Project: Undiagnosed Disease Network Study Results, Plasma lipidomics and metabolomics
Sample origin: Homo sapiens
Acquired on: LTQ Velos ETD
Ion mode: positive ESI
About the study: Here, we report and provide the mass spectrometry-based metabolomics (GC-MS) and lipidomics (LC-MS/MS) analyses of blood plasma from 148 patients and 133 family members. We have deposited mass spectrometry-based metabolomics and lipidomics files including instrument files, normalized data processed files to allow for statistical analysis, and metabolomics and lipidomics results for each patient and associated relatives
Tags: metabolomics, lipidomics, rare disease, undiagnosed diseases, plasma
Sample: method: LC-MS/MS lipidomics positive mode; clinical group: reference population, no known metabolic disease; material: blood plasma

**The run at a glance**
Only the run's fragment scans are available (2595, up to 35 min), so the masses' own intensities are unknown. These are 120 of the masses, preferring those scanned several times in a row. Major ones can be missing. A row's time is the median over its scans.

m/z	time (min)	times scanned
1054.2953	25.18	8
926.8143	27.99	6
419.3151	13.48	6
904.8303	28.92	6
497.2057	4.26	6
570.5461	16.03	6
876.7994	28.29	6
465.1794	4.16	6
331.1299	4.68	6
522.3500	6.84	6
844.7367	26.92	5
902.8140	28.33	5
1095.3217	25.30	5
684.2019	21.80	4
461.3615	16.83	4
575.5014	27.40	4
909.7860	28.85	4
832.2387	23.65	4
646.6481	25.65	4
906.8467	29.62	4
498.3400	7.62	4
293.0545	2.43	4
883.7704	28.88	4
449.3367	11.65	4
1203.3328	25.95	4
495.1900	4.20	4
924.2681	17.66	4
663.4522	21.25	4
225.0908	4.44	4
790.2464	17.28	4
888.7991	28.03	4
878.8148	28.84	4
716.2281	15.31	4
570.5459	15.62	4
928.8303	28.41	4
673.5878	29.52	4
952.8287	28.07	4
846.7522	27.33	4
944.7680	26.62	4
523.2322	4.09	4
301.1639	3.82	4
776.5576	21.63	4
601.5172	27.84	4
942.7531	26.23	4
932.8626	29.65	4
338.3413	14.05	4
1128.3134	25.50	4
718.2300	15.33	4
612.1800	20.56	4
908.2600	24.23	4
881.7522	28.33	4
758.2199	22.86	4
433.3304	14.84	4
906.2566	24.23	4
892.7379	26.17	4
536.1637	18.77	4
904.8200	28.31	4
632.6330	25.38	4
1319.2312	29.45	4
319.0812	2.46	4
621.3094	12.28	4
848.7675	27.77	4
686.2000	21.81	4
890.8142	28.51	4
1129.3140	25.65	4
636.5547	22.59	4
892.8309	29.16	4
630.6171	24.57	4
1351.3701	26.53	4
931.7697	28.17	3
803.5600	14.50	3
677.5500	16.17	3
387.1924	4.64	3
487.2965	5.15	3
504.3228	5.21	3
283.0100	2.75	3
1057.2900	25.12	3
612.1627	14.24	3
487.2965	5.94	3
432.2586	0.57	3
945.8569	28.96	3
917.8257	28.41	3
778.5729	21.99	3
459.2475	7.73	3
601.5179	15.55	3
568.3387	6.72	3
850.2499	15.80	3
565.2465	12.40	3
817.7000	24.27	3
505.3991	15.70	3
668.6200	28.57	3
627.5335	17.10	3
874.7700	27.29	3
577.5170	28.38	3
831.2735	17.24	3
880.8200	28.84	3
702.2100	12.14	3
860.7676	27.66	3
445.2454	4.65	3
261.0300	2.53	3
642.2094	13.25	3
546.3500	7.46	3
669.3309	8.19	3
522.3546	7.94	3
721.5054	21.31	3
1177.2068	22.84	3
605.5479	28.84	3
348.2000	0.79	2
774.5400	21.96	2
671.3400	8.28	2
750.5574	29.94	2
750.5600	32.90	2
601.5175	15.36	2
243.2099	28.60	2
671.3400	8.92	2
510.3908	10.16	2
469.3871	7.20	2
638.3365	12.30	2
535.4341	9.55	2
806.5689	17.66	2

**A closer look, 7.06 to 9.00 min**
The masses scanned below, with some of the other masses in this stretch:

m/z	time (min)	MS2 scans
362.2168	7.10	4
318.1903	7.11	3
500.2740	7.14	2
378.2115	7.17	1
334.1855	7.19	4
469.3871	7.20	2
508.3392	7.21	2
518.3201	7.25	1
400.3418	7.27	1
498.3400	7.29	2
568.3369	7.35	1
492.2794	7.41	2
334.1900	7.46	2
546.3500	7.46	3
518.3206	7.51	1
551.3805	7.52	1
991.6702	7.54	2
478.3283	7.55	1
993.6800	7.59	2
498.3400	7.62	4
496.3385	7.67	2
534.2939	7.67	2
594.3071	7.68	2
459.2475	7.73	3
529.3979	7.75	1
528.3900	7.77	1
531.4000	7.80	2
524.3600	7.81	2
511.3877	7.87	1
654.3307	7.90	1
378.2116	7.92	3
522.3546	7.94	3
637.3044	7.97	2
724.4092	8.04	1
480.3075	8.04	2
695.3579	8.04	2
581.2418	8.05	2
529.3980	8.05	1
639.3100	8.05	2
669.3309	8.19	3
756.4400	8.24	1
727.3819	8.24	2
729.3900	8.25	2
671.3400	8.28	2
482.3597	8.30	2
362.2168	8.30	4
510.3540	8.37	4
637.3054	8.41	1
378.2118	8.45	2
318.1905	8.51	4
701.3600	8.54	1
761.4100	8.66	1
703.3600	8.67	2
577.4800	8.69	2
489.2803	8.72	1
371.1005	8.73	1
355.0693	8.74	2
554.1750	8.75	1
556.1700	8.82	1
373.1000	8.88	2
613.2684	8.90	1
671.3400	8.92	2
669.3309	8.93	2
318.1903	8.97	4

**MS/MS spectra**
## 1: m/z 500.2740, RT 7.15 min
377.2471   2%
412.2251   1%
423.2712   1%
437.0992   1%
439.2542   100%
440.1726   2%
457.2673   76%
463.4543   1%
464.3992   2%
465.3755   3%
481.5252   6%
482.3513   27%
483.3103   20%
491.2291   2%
Ion formula C23H44NNaO7P+; adduct and structure open. This scan alone may not settle the call.

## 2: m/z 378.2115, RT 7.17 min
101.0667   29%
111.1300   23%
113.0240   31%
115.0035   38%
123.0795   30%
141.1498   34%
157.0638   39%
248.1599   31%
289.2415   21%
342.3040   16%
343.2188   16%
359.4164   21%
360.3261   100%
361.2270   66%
Ion formula probably C17H32NO8+. This scan alone may not settle the call.

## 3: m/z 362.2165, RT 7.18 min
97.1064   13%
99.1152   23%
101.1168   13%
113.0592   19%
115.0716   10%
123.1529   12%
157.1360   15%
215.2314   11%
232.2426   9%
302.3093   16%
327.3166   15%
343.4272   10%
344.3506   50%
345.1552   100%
Ion formula C17H32NO7+; adduct and structure open. This scan alone may not settle the call. Some main peaks are unassigned, so the spectrum may be mixed.

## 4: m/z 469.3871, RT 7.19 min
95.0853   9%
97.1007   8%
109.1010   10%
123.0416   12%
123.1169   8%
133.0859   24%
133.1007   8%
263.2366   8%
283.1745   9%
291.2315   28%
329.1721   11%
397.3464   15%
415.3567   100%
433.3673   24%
Ion formula probably C28H53O5+. (p = 0.66).
Annotated peaks: 95.0853 C7H11+; 97.1007 C7H13+; 109.1010 C8H13+; 123.1169 C9H15+; 133.1007 C10H13+; 263.2366 C18H31O+; 397.3464 C28H45O+; 415.3567 C28H47O2+ (loss of 3 H2O); 433.3673 C28H49O3+ (loss of 2 H2O)

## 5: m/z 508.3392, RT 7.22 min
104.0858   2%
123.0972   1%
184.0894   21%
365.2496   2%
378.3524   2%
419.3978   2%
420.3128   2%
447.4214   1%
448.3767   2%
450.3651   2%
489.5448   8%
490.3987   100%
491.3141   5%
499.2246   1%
Ion formula probably C25H51NO7P+. This scan alone may not settle the call. Some main peaks are unassigned, so the spectrum may be mixed.

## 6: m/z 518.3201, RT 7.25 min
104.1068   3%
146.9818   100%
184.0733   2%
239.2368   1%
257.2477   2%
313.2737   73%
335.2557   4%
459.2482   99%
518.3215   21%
Tentatively the lipid LPC 16:0 (C24H50NO7P, [M+Na]+). (p = 0.64).
Annotated peaks: 146.9818 C2H5NaO4P+; 313.2737 C19H37O3+; 459.2482 C21H41NaO7P+ (loss of C3H9N); 518.3215 precursor

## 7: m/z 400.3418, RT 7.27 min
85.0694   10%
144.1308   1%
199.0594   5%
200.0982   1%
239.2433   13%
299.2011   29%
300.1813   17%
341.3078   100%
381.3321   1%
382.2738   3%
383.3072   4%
Ion formula C23H46NO4+; adduct and structure open. This scan alone may not settle the call.

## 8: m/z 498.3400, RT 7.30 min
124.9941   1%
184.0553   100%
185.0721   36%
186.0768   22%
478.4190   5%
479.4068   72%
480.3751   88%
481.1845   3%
Ion formula probably C27H48NO7+. This scan alone may not settle the call. Some main peaks are unassigned, so the spectrum may be mixed.

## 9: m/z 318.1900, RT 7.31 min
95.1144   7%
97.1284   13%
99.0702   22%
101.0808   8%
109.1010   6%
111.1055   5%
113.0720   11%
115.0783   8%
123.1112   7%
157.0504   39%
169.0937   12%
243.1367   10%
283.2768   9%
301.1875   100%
Ion formula C15H28NO6+; adduct and structure open. This scan alone may not settle the call. (p = 0.96).
Annotated peaks: 109.1010 C8H13+

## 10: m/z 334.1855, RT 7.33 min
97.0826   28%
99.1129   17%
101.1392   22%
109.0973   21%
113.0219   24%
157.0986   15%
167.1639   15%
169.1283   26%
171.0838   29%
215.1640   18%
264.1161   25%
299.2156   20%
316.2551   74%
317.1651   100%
Ion formula C15H28NO7+; adduct and structure open. This scan alone may not settle the call.

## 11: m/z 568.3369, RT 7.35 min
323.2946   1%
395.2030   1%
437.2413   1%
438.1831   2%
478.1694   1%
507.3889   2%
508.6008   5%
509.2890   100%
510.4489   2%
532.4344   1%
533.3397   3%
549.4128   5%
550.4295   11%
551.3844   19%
C28H52NNaO7P+; most likely C28H52NO7P as [M+Na]+. No structure assigned. This scan alone may not settle the call. (p = 0.72).
Annotated peaks: 509.2890 C25H45NNaO6P+•

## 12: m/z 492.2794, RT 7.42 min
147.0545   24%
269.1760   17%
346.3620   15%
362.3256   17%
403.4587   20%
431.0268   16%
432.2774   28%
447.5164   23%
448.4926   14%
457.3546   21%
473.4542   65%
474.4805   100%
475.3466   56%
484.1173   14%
Ion formula C23H42NO10+; adduct and structure open. This scan alone may not settle the call.

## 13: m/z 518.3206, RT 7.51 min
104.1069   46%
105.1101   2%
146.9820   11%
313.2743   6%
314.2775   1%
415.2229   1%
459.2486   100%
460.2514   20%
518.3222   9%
Lipid LPC 16:0 (C24H50NO7P, [M+Na]+); chains and positions are not fixed. (p = 0.96).
Annotated peaks: 104.1069 C5H14NO+; 146.9820 C2H5NaO4P+; 313.2743 C19H37O3+; 459.2486 C21H41NaO7P+ (loss of C3H9N); 518.3222 precursor

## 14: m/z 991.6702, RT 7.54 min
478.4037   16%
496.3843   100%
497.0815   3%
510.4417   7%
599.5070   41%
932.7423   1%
Comes out with scan 13, and together they fit one molecule, C24H50NO7P, as [M+Na]+ there and [2M+H]+ here. That would make the ion C48H101N2O14P2+.
Annotated peaks: 478.4037 C33H52NO+

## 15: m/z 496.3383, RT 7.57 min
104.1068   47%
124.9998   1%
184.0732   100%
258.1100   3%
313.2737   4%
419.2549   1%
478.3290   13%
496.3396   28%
Lipid: LPC 16:0 (C24H50NO7P, [M+H]+). Branching and the place of the chain on the backbone are not determined.
Annotated peaks: 104.1068 C5H14NO+; 184.0732 C5H15NO4P+; 478.3290 C24H49NO6P+ (loss of H2O); 496.3396 precursor

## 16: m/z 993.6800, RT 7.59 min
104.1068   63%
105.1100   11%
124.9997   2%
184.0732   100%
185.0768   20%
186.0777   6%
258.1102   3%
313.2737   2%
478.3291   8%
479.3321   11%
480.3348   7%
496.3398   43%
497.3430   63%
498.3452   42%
Ion formula probably C48H101N2O14P2+. What was isolated is the M+2 isotope of that ion. (p = 0.59)

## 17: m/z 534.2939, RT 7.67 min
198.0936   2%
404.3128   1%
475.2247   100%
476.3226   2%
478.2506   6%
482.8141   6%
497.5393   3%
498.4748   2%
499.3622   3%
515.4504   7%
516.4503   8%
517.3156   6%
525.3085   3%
Comes out with scan 15, and the two masses fit one molecule, C24H50NO7P, as [M+H]+ there and [M+K]+ here. So this ion is probably C24H50KNO7P+.

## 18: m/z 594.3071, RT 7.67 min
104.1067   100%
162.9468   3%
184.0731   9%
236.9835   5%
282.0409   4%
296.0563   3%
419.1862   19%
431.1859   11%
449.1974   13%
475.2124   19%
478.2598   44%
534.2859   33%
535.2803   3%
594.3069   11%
Mass differences fit C2H4O2 to 534.2859. By mass alone: 104.1067 C5H14NO+. Often a marker: 104.1067 (choline); isomers are possible. No formula scored well. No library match.

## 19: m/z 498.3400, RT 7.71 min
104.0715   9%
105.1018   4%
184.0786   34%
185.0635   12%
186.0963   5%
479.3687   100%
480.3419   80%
Ion formula probably C27H48NO7+. This scan alone may not settle the call. Some main peaks are unassigned, so the spectrum may be mixed.

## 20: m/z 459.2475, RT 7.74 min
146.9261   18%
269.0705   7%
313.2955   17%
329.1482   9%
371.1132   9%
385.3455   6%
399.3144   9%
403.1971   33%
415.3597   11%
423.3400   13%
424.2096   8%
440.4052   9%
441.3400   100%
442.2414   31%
Ion formula probably C21H41NaO7P+. This scan alone may not settle the call.

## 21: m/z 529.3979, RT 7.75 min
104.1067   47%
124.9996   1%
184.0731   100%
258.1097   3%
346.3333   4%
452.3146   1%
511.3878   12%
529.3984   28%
Mass differences fit H2O to 511.3878. Candidate ion formulas, none certain: C32H53N2O4+, score 0.76; C25H58N2O7P+, score 0.22. Top candidate: [M+H]+ of C32H52N2O4. Assuming C32H53N2O4+: assigned product ions: 511.3878 C32H51N2O3+, 104.1067 C5H14NO+. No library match.

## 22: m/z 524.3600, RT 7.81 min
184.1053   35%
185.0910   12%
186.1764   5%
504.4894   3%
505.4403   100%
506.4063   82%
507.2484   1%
Ion formula probably C26H53NO7P+. What was isolated is the M+2 isotope of that ion.

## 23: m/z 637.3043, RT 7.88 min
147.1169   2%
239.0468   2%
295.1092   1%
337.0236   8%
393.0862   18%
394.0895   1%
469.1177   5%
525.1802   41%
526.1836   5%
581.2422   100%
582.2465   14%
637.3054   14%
Ion formula probably C33H51O8P2+. (p = 0.58).
Annotated peaks: 337.0236 C11H15O8P2+; 393.0862 C15H23O8P2+; 469.1177 C21H27O8P2+; 525.1802 C25H35O8P2+; 581.2422 C29H43O8P2+ (loss of C4H8); 637.3054 precursor
Ranked candidates for C33H50O8P2 [M+H]+: CC(C)(C)c1ccc(OP2(=O)OCC3(CO2)COP(=O)(Oc2ccc(C(C)(C)C)cc2C(C)(C)C)OC3)c(C(C)(C)C)c1, p=0.47; none of these, p=0.53

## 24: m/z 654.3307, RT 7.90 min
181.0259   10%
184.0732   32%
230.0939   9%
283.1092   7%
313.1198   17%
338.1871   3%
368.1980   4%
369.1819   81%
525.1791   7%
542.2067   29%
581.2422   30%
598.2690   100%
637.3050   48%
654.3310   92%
Ion formula probably C33H54NO8P2+. This scan alone may not settle the call. (p = 0.78).
Annotated peaks: 181.0259 C5H10O5P+; 184.0732 C5H15NO4P+; 230.0939 C10H17NO3P+; 283.1092 C14H20O4P+; 313.1198 C15H22O5P+; 369.1819 C19H30O5P+; 525.1791 C25H35O8P2+; 542.2067 C25H38NO8P2+; 581.2422 C29H43O8P2+ (loss of C4H11N); 598.2690 C29H46NO8P2+ (loss of C4H8); 637.3050 C33H51O8P2+ (loss of NH3); 654.3310 precursor

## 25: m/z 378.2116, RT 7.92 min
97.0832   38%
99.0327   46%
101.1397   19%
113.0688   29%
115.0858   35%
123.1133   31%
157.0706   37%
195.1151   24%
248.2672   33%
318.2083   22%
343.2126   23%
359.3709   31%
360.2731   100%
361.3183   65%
By mass alone: 115.0858 C5H11N2O+. No formula scored well. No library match.

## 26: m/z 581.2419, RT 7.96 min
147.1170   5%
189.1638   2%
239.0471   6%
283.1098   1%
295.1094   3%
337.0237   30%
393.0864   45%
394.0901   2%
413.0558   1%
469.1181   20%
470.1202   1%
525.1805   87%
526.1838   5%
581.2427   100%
Mass differences fit C4H8 to 525.1805. By mass alone: 147.1170 C11H15+. No formula scored well. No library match.

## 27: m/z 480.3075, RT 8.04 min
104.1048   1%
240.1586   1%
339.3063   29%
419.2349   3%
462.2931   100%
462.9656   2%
Ion formula probably C23H47NO7P+. This scan alone may not settle the call.

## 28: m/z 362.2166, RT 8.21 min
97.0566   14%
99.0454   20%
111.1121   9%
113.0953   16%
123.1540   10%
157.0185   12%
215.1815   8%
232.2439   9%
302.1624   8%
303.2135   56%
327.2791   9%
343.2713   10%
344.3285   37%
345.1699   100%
Ion formula C17H32NO7+; adduct and structure open. This scan alone may not settle the call.

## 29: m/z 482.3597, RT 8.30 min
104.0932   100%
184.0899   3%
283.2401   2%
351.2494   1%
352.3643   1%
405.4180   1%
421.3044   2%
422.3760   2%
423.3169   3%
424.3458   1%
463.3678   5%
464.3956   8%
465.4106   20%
Ion formula C24H53NO6P+; adduct and structure open. This scan alone may not settle the call. Some main peaks are unassigned, so the spectrum may be mixed.

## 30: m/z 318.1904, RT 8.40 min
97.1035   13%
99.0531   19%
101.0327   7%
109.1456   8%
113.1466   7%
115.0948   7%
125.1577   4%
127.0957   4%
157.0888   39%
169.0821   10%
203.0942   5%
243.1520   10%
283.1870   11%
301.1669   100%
Ion formula probably C15H28NO6+. This scan alone may not settle the call.

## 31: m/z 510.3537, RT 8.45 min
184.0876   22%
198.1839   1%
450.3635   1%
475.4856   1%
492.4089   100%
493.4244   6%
Ion formula probably C25H53NO7P+. This scan alone may not settle the call. Some main peaks are unassigned, so the spectrum may be mixed.

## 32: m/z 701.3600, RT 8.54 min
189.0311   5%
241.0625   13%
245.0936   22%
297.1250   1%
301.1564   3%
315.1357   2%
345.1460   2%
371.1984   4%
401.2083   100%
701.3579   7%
Ion formula probably C35H59O10P2+. (p = 0.75).
Annotated peaks: 189.0311 C7H10O4P+; 241.0625 C11H14O4P+; 245.0936 C11H18O4P+; 401.2083 C20H34O6P+; 701.3579 precursor

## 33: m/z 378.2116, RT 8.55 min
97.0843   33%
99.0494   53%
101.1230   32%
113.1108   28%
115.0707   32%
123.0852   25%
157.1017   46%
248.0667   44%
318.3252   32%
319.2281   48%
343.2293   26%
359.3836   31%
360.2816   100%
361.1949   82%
Ion formula probably C17H32NO8+. This scan alone may not settle the call. Some main peaks are unassigned, so the spectrum may be mixed.

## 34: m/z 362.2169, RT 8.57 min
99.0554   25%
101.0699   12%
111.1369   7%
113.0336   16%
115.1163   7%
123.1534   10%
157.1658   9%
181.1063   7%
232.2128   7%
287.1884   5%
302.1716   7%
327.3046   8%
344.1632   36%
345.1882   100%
Ion formula C17H32NO7+; adduct and structure open. This scan alone may not settle the call.

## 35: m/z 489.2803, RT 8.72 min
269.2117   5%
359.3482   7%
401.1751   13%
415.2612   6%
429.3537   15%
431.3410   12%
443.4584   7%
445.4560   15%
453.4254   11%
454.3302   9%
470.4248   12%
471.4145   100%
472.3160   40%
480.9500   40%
Ion formula probably C26H42NaO7+. This scan alone may not settle the call. Some main peaks are unassigned, so the spectrum may be mixed.

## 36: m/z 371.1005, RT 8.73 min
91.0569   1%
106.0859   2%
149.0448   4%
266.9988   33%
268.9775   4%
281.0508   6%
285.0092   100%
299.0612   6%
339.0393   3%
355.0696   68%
Likely siloxane background ion. This scan alone may not settle the call. (p = 0.93)

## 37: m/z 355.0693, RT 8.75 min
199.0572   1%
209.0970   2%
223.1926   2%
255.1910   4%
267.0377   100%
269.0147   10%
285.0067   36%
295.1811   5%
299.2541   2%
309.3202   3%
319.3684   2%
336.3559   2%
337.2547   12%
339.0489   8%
Likely siloxane background ion. This scan alone may not settle the call. (p = 0.93)

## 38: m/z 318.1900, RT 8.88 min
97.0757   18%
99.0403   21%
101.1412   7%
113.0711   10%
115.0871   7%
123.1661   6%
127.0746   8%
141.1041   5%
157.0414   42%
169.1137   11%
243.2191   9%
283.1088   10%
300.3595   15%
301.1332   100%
Ion formula C15H28NO6+; adduct and structure open. This scan alone may not settle the call. Some main peaks are unassigned, so the spectrum may be mixed.

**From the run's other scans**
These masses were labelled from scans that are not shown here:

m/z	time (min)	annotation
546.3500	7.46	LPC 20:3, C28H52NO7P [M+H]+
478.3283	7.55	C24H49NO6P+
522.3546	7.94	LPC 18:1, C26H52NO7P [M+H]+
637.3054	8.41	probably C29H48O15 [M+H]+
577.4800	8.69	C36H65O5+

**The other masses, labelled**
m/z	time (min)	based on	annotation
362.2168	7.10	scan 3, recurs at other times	probably C17H32NO7+ (the spectrum may be mixed) (perhaps background, or a peak's tail)
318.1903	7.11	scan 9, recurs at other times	probably C15H28NO6+ (perhaps background, or a peak's tail)
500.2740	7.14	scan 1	probably C23H44NNaO7P+
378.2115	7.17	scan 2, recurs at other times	tentatively C17H32NO8+ (perhaps background, or a peak's tail)
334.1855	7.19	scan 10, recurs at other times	probably C15H28NO7+ (perhaps background, or a peak's tail)
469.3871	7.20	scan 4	tentatively C28H53O5+
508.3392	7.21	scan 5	tentatively C25H51NO7P+ (the spectrum may be mixed)
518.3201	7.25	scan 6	tentatively LPC 16:0, C24H50NO7P [M+Na]+
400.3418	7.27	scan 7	probably C23H46NO4+
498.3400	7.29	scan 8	tentatively C27H48NO7+ (the spectrum may be mixed)
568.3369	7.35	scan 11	probably C28H52NO7P [M+Na]+
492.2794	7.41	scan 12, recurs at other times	probably C23H42NO10+ (perhaps background, or a peak's tail)
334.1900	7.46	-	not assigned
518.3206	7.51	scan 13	LPC 16:0, C24H50NO7P [M+Na]+
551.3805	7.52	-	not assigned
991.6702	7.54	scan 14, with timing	probably [2M+H]+ of the molecule that gives 518.3206 (LPC 16:0)
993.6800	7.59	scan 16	perhaps an isotope peak of C48H101N2O14P2+
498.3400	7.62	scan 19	tentatively C27H48NO7+ (the spectrum may be mixed)
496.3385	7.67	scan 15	LPC 16:0, C24H50NO7P [M+H]+
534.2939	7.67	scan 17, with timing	probably [M+K]+ of the molecule that gives 496.3385 (LPC 16:0)
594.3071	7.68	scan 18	not assigned
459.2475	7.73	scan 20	tentatively C21H41NaO7P+
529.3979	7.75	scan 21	not assigned
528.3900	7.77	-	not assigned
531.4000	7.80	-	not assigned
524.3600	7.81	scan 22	perhaps an isotope peak of C26H53NO7P+
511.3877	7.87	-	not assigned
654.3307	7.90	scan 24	tentatively C33H54NO8P2+
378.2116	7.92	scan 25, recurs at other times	not assigned (perhaps background, or a peak's tail)
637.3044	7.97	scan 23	tentatively C33H51O8P2+
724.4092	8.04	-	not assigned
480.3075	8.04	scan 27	tentatively C23H47NO7P+
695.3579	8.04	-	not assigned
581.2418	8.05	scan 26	not assigned
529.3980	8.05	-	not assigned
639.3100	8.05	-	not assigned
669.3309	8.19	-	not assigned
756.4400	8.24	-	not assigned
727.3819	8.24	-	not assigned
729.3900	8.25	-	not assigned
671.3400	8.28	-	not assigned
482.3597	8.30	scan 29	probably C24H53NO6P+ (the spectrum may be mixed)
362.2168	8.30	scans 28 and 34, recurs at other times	probably C17H32NO7+ (perhaps background, or a peak's tail)
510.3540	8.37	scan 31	tentatively C25H53NO7P+ (the spectrum may be mixed)
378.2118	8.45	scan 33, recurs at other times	tentatively C17H32NO8+ (the spectrum may be mixed) (perhaps background, or a peak's tail)
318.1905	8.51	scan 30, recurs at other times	tentatively C15H28NO6+ (perhaps background, or a peak's tail)
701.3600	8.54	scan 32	tentatively C35H59O10P2+
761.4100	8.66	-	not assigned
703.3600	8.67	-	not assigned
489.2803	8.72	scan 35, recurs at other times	tentatively C26H42NaO7+ (the spectrum may be mixed) (perhaps background, or a peak's tail)
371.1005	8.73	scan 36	probably a siloxane background ion
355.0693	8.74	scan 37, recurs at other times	probably a siloxane background ion (perhaps background, or a peak's tail)
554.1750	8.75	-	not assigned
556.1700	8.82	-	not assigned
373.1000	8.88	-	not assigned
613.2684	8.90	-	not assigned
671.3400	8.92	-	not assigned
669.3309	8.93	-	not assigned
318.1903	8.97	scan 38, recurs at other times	probably C15H28NO6+ (the spectrum may be mixed) (perhaps background, or a peak's tail)

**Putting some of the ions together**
- At 7.51 min, 2 masses probably come from one molecule, LPC 16:0 (C24H50NO7P): 518.3206 [M+Na]+ and 991.6702 [2M+H]+.
- At 7.67 min, 2 masses probably come from one molecule, LPC 16:0 (C24H50NO7P): 496.3385 [M+H]+ and 534.2939 [M+K]+.